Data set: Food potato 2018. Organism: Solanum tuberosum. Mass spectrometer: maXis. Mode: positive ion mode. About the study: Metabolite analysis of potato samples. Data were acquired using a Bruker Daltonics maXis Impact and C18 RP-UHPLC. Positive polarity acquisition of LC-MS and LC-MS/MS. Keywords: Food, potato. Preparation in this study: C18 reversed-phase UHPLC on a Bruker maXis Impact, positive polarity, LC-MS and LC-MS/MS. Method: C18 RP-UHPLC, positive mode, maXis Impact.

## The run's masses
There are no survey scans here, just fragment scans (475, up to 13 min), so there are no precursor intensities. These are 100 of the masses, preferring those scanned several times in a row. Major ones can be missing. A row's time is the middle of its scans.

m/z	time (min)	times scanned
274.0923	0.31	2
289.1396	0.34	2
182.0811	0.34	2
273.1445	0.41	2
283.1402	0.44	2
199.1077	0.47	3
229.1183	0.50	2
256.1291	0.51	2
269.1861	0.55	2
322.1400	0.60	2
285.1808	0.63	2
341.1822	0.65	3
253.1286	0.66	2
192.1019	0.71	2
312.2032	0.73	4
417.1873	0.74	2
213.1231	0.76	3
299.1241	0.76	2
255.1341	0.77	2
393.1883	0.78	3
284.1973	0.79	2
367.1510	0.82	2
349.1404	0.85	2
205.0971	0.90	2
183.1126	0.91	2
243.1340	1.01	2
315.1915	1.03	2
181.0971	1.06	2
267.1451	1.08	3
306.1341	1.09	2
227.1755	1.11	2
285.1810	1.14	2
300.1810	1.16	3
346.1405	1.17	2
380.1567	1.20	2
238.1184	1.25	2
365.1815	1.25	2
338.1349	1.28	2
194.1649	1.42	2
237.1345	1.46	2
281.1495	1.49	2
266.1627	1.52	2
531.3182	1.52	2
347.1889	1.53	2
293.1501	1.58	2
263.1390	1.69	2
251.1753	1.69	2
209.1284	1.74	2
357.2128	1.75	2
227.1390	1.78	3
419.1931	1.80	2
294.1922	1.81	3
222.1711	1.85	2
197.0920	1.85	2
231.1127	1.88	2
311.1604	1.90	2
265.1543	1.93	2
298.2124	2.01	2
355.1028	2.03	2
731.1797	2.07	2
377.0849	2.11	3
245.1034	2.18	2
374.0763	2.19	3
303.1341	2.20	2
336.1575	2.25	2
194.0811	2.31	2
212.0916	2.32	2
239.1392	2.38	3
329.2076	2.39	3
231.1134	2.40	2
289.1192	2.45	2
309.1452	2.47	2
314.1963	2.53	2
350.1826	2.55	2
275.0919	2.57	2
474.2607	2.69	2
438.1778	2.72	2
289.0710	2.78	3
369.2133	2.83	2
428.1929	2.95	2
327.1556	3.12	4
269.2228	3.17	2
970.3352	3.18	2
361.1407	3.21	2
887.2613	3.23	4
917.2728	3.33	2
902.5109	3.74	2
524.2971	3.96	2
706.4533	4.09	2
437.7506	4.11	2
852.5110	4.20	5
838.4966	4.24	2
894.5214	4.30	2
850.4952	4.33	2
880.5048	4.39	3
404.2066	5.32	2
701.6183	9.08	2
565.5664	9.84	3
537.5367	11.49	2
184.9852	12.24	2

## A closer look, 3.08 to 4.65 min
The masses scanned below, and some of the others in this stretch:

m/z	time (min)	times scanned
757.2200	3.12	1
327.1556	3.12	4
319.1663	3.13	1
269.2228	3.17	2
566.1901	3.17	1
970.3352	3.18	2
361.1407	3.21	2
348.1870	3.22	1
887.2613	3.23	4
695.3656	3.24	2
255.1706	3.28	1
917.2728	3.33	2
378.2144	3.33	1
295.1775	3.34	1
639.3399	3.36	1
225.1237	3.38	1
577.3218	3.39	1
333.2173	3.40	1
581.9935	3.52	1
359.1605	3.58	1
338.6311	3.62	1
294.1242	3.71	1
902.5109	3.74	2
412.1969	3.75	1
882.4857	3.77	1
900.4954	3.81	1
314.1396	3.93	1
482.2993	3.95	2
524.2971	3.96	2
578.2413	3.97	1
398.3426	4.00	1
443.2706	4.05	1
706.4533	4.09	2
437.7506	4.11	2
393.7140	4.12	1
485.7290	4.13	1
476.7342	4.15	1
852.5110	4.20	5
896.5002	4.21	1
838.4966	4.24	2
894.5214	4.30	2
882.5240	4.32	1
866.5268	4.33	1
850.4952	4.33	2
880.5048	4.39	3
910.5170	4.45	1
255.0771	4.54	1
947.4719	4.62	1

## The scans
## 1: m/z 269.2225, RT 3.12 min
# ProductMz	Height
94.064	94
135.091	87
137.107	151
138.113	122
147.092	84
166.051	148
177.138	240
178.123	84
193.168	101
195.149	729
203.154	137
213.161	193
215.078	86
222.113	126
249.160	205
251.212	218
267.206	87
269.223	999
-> Ion C15H29N2O2+, likely [M+H]+ of C15H28N2O2; structure open. Confidence 0.74.
Peak assignments:
m/z 94.064 C6H8N+
m/z 135.091 C8H11N2+
m/z 137.107 C8H13N2+
m/z 147.092 C9H11N2+
m/z 195.149 C11H19N2O+ (loss of C4H10O)
m/z 203.154 C13H19N2+
m/z 213.161 C11H21N2O2+ (loss of C4H8)
m/z 251.212 C15H27N2O+ (loss of H2O)
m/z 269.223 C15H29N2O2+ (precursor)

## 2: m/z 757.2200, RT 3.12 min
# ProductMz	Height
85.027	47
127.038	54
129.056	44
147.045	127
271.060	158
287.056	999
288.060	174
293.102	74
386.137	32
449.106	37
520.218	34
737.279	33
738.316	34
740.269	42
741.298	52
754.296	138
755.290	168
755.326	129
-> The ion is C33H41O20+. Confidence 1.00. Class: Flavonoids.
Peak assignments:
m/z 85.027 C4H5O2+
m/z 127.038 C6H7O3+
m/z 271.060 C15H11O5+
m/z 287.056 C15H11O6+
m/z 293.102 C15H17O6+

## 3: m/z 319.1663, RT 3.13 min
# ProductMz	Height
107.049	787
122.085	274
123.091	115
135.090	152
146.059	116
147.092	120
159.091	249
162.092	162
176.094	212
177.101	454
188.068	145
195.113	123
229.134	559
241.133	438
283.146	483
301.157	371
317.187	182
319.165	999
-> Ion C17H23N2O4+, likely [M+H]+ of C17H22N2O4; structure open. Confidence 0.95.
Peak assignments:
m/z 107.049 C7H7O+
m/z 122.085 C7H10N2+•
m/z 123.091 C7H11N2+
m/z 135.090 C8H11N2+
m/z 146.059 C9H8NO+
m/z 147.092 C9H11N2+
m/z 159.091 C10H11N2+
m/z 162.092 C10H12NO+
m/z 176.094 C10H12N2O+•
m/z 177.101 C10H13N2O+
m/z 195.113 C10H15N2O2+
m/z 229.134 C14H17N2O+ (loss of C3H6O3)
m/z 241.133 C15H17N2O+ (loss of C2H6O3)
m/z 319.165 C17H23N2O4+ (precursor)

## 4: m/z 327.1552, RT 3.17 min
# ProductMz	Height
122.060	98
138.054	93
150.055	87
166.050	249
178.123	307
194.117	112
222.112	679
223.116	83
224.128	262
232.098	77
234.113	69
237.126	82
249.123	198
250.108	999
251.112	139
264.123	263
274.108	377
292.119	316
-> Ion C15H23N2O6+, likely [M+H]+ of C15H22N2O6; structure open. Confidence 0.75.
Peak assignments:
m/z 122.060 C7H8NO+
m/z 138.054 C7H8NO2+
m/z 150.055 C8H8NO2+
m/z 166.050 C8H8NO3+
m/z 178.123 C11H16NO+
m/z 194.117 C11H16NO2+
m/z 222.112 C12H16NO3+
m/z 224.128 C12H18NO3+
m/z 232.098 C13H14NO3+
m/z 234.113 C13H16NO3+ (loss of C2H7NO3)
m/z 249.123 C13H17N2O3+ (loss of C2H6O3)
m/z 250.108 C13H16NO4+ (loss of C2H7NO2)
m/z 264.123 C14H18NO4+ (loss of CH5NO2)
m/z 274.108 C15H16NO4+ (loss of 2 H2O + NH3)
m/z 292.119 C15H18NO5+ (loss of H2O + NH3)

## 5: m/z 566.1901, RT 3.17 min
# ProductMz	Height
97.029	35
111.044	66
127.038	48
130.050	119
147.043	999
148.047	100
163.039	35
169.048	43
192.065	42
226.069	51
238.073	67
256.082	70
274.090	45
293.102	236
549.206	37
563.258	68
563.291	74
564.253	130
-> Tentative composition C26H32NO13+. Confidence 0.51.
Peak assignments:
m/z 111.044 C6H7O2+
m/z 127.038 C6H7O3+
m/z 130.050 C5H8NO3+
m/z 147.043 C9H7O2+
m/z 169.048 C8H9O4+
m/z 192.065 C10H10NO3+
m/z 226.069 C10H12NO5+
m/z 256.082 C11H14NO6+
m/z 274.090 C11H16NO7+
m/z 293.102 C15H17O6+

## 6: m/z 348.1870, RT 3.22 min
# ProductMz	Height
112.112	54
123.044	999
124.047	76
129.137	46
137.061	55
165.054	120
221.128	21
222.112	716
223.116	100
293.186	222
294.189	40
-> By mass alone: 137.061 C8H9O2+, 112.112 C7H14N+. No formula scored well. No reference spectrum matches.

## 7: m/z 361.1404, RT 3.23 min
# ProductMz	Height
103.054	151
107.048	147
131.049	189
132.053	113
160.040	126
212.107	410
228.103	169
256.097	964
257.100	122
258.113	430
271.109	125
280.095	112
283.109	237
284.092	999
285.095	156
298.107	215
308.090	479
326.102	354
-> Ion C18H21N2O6+, likely [M+H]+ of C18H20N2O6; structure open. Confidence 0.86.
Peak assignments:
m/z 103.054 C8H7+
m/z 107.048 C7H7O+
m/z 131.049 C9H7O+
m/z 160.040 C9H6NO2+
m/z 212.107 C14H14NO+
m/z 228.103 C14H14NO2+
m/z 256.097 C15H14NO3+
m/z 258.113 C15H16NO3+
m/z 271.109 C15H15N2O3+ (loss of C3H6O3)
m/z 280.095 C17H14NO3+
m/z 284.092 C16H14NO4+ (loss of C2H7NO2)
m/z 298.107 C17H16NO4+ (loss of CH5NO2)
m/z 308.090 C18H14NO4+ (loss of 2 H2O + NH3)
m/z 326.102 C18H16NO5+ (loss of H2O + NH3)

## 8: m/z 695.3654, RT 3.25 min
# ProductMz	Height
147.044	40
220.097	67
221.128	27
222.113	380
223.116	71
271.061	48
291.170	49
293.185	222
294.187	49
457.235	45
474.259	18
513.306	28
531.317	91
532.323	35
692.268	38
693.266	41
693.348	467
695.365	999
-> Ion C37H51N4O9+, likely [M+H]+ of C37H50N4O9; structure open. Confidence 0.91.
Peak assignments:
m/z 147.044 C9H7O2+
m/z 220.097 C12H14NO3+
m/z 221.128 C12H17N2O2+
m/z 222.113 C12H16NO3+
m/z 291.170 C16H23N2O3+
m/z 293.185 C16H25N2O3+
m/z 695.365 C37H51N4O9+ (precursor)
Chance of each structure for C37H50N4O9 [M+H]+:
0.18 O=C(CCc1ccc(O)c(O)c1)NCCCNCCCCN(CCCNC(=O)CCc1ccc(O)c(O)c1)C(=O)CCc1ccc(O)c(O)c1 (in silico)
0.17 NCCCN(CCCCN(CCCNC(=O)CCc1ccc(O)c(O)c1)C(=O)CCc1ccc(O)c(O)c1)C(=O)CCc1ccc(O)c(O)c1
0.05 NCCCNCCCCNCCC(C(=O)CCc1ccc(O)c(O)c1)N(C(=O)CCc1ccc(O)c(O)c1)C(=O)CCc1ccc(O)c(O)c1
0.60 other

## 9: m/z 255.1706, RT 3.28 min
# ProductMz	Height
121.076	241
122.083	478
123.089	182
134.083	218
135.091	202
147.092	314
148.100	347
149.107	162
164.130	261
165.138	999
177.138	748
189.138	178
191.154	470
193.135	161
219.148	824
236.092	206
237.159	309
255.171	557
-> Ion C13H23N2O3+, likely [M+H]+ of C13H22N2O3; structure open. Confidence 0.79.
Peak assignments:
m/z 121.076 C7H9N2+
m/z 122.083 C7H10N2+•
m/z 134.083 C8H10N2+•
m/z 135.091 C8H11N2+
m/z 148.100 C9H12N2+•
m/z 149.107 C9H13N2+
m/z 164.130 C10H16N2+•
m/z 165.138 C10H17N2+ (loss of C3H6O3)
m/z 177.138 C11H17N2+ (loss of C2H6O3)
m/z 189.138 C12H17N2+
m/z 191.154 C12H19N2+ (loss of CH2O2 + H2O)
m/z 219.148 C13H19N2O+ (loss of 2 H2O)
m/z 237.159 C13H21N2O2+ (loss of H2O)
m/z 255.171 C13H23N2O3+ (precursor)

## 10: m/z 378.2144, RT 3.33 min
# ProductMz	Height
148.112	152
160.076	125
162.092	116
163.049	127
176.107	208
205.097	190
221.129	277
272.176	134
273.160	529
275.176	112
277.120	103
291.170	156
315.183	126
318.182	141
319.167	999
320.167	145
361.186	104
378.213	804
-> Ion C18H28N5O4+, likely [M+H]+ of C18H27N5O4; structure open. A better scan would help confirm this. Confidence 0.71.
Peak assignments:
m/z 148.112 C10H14N+
m/z 160.076 C10H10NO+
m/z 162.092 C10H12NO+
m/z 163.049 C8H7N2O2+
m/z 176.107 C11H14NO+
m/z 205.097 C11H13N2O2+
m/z 221.129 C12H17N2O2+
m/z 272.176 C16H22N3O+
m/z 273.160 C16H21N2O2+
m/z 275.176 C16H23N2O2+
m/z 277.120 C17H15N3O+•
m/z 291.170 C16H23N2O3+ (loss of C2H5N3O)
m/z 315.183 C17H23N4O2+ (loss of CH5NO2)
m/z 318.182 C17H24N3O3+ (loss of CH4N2O)
m/z 319.167 C17H23N2O4+ (loss of CH5N3)
m/z 361.186 C18H25N4O4+ (loss of NH3)
m/z 378.213 C18H28N5O4+ (precursor)

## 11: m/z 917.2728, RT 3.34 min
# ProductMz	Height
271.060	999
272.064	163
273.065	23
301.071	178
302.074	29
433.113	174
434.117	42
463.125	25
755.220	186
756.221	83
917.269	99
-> Ion C43H49O22+, likely [M]+ of C43H49O22; structure open. Confidence 0.86. Class: Flavonoids.
Peak assignments:
m/z 271.060 C15H11O5+
m/z 301.071 C16H13O6+
m/z 433.113 C21H21O10+
m/z 917.269 C43H49O22+ (precursor)
Chance of each structure for C43H49O22 [M]+:
0.27 Pelargonidin 3-(4'''-feruloylrutinoside)-5-glucoside, COc1cc(C=CC(=O)OC2C(C)OC(OCC3OC(Oc4cc5c(OC6OC(CO)C(O)C(O)C6O)cc(O)cc5[o+]c4-c4ccc(O)cc4)C(O)C(O)C3O)C(O)C2O)ccc1O
0.73 other

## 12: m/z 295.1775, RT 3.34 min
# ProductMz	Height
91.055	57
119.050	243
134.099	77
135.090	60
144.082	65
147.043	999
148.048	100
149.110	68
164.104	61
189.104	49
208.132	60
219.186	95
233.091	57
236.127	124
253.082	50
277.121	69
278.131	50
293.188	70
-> By mass alone: 144.082 C10H10N+, 91.055 C7H7+. Candidate ion formulas, none certain: C14H23N4O3+ 0.13. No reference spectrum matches.

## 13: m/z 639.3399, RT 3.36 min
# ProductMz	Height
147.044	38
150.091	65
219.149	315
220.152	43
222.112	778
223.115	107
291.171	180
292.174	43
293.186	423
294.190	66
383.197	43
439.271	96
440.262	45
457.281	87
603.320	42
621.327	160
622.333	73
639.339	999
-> Tentative composition C34H47N4O8+. Confidence 0.56.
Peak assignments:
m/z 147.044 C9H7O2+
m/z 150.091 C9H12NO+
m/z 219.149 C13H19N2O+
m/z 222.112 C12H16NO3+
m/z 291.171 C16H23N2O3+
m/z 293.186 C16H25N2O3+
m/z 440.262 C23H38NO7+
m/z 603.320 C34H43N4O6+ (loss of 2 H2O)
m/z 621.327 C34H45N4O7+ (loss of H2O)
m/z 639.339 C34H47N4O8+ (precursor)

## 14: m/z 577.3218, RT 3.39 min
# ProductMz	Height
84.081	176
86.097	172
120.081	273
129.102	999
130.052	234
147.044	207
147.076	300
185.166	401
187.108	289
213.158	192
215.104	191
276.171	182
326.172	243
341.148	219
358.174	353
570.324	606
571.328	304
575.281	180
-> By mass alone: 120.081 C8H10N+, 86.097 C5H12N+, 84.081 C5H10N+. Often a marker: 120.081 (phenylalanine immonium), 86.097 (leucine or isoleucine immonium), 84.081 (lysine or pipecolate immonium); isomers are possible. No formula scored well. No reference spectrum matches.

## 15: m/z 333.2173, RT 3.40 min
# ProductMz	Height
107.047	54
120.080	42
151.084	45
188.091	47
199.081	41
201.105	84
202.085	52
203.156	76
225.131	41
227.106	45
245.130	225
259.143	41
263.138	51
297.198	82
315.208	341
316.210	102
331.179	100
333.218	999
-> Ion C19H29N2O3+, likely [M+H]+ of C19H28N2O3; structure open.

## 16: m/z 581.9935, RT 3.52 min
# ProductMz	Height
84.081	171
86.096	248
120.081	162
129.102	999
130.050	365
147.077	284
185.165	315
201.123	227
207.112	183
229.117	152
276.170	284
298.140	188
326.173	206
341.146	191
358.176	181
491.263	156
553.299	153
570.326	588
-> By mass alone: 130.050 C5H8NO3+, 120.081 C8H10N+, 86.096 C5H12N+, 84.081 C5H10N+. Often a marker: 120.081 (phenylalanine immonium), 86.096 (leucine or isoleucine immonium), 84.081 (lysine or pipecolate immonium); isomers are possible. No formula scored well. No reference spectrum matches.

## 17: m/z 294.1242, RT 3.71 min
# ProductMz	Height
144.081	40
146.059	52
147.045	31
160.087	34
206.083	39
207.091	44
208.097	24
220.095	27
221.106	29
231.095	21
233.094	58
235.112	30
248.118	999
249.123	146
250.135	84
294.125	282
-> Ion C17H16N3O2+, likely [M+H]+ of C17H15N3O2; structure open. Confidence 0.79.
Peak assignments:
m/z 144.081 C10H10N+
m/z 146.059 C9H8NO+
m/z 207.091 C14H11N2+ (loss of C3H5NO2)
m/z 248.118 C16H14N3+ (loss of CH2O2)
m/z 250.135 C16H16N3+ (loss of CO2)
m/z 294.125 C17H16N3O2+ (precursor)

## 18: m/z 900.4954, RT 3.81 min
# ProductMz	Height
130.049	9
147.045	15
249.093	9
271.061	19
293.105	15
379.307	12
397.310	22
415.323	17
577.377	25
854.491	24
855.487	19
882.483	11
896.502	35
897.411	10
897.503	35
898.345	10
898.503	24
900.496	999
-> Precursor loses H2O to 882.483, CH2O2 to 854.491. No formula scored well. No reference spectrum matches.

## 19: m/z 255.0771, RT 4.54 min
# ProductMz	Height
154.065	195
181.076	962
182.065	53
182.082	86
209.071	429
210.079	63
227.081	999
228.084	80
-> The ion is C14H11N2O3+. Confidence 1.00.
Peak assignments:
m/z 154.065 C11H8N+
m/z 181.076 C12H9N2+ (loss of C2H2O3)
m/z 209.071 C13H9N2O+ (loss of CH2O2)
m/z 227.081 C13H11N2O2+ (loss of CO)

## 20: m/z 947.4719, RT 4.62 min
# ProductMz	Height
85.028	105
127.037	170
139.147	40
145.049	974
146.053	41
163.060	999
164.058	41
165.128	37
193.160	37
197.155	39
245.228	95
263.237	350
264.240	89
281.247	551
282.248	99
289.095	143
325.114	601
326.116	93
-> The ion is C42H75O23+. Confidence 0.98.
Peak assignments:
m/z 85.028 C4H5O2+
m/z 139.147 C10H19+
m/z 145.049 C6H9O4+
m/z 163.060 C6H11O5+
m/z 263.237 C18H31O+
m/z 281.247 C18H33O2+
m/z 325.114 C12H21O10+

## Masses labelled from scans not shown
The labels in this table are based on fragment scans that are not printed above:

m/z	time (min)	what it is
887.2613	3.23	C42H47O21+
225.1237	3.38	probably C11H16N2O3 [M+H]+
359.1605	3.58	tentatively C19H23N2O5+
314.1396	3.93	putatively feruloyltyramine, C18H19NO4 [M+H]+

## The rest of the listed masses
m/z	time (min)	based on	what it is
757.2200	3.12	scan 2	C33H41O20+
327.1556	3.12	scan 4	probably C15H22N2O6 [M+H]+
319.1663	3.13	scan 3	probably C17H22N2O4 [M+H]+
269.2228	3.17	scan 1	probably C15H28N2O2 [M+H]+
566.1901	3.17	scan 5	tentatively C26H32NO13+
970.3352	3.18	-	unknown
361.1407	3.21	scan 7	probably C18H20N2O6 [M+H]+
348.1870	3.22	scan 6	unknown
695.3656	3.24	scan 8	probably C37H50N4O9 [M+H]+
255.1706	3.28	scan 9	probably C13H22N2O3 [M+H]+
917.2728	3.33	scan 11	probably C43H49O22 [M]+
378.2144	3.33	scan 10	probably C18H27N5O4 [M+H]+
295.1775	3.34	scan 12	unknown
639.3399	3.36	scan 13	tentatively C34H47N4O8+
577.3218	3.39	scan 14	unknown
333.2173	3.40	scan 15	probably C19H28N2O3 [M+H]+
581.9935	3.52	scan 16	unknown
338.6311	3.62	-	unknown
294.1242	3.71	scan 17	probably C17H15N3O2 [M+H]+
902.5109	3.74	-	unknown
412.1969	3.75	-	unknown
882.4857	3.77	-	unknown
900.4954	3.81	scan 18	unknown
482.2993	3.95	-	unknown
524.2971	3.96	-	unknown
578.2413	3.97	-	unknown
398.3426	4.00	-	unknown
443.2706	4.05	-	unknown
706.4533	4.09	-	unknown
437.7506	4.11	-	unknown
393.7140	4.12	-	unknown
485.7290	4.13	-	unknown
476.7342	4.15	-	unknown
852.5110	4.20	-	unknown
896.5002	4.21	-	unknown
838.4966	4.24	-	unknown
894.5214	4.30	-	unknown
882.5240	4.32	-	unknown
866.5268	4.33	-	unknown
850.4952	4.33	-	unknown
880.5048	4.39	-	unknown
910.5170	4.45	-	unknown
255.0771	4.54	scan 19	C14H11N2O3+
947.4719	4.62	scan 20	C42H75O23+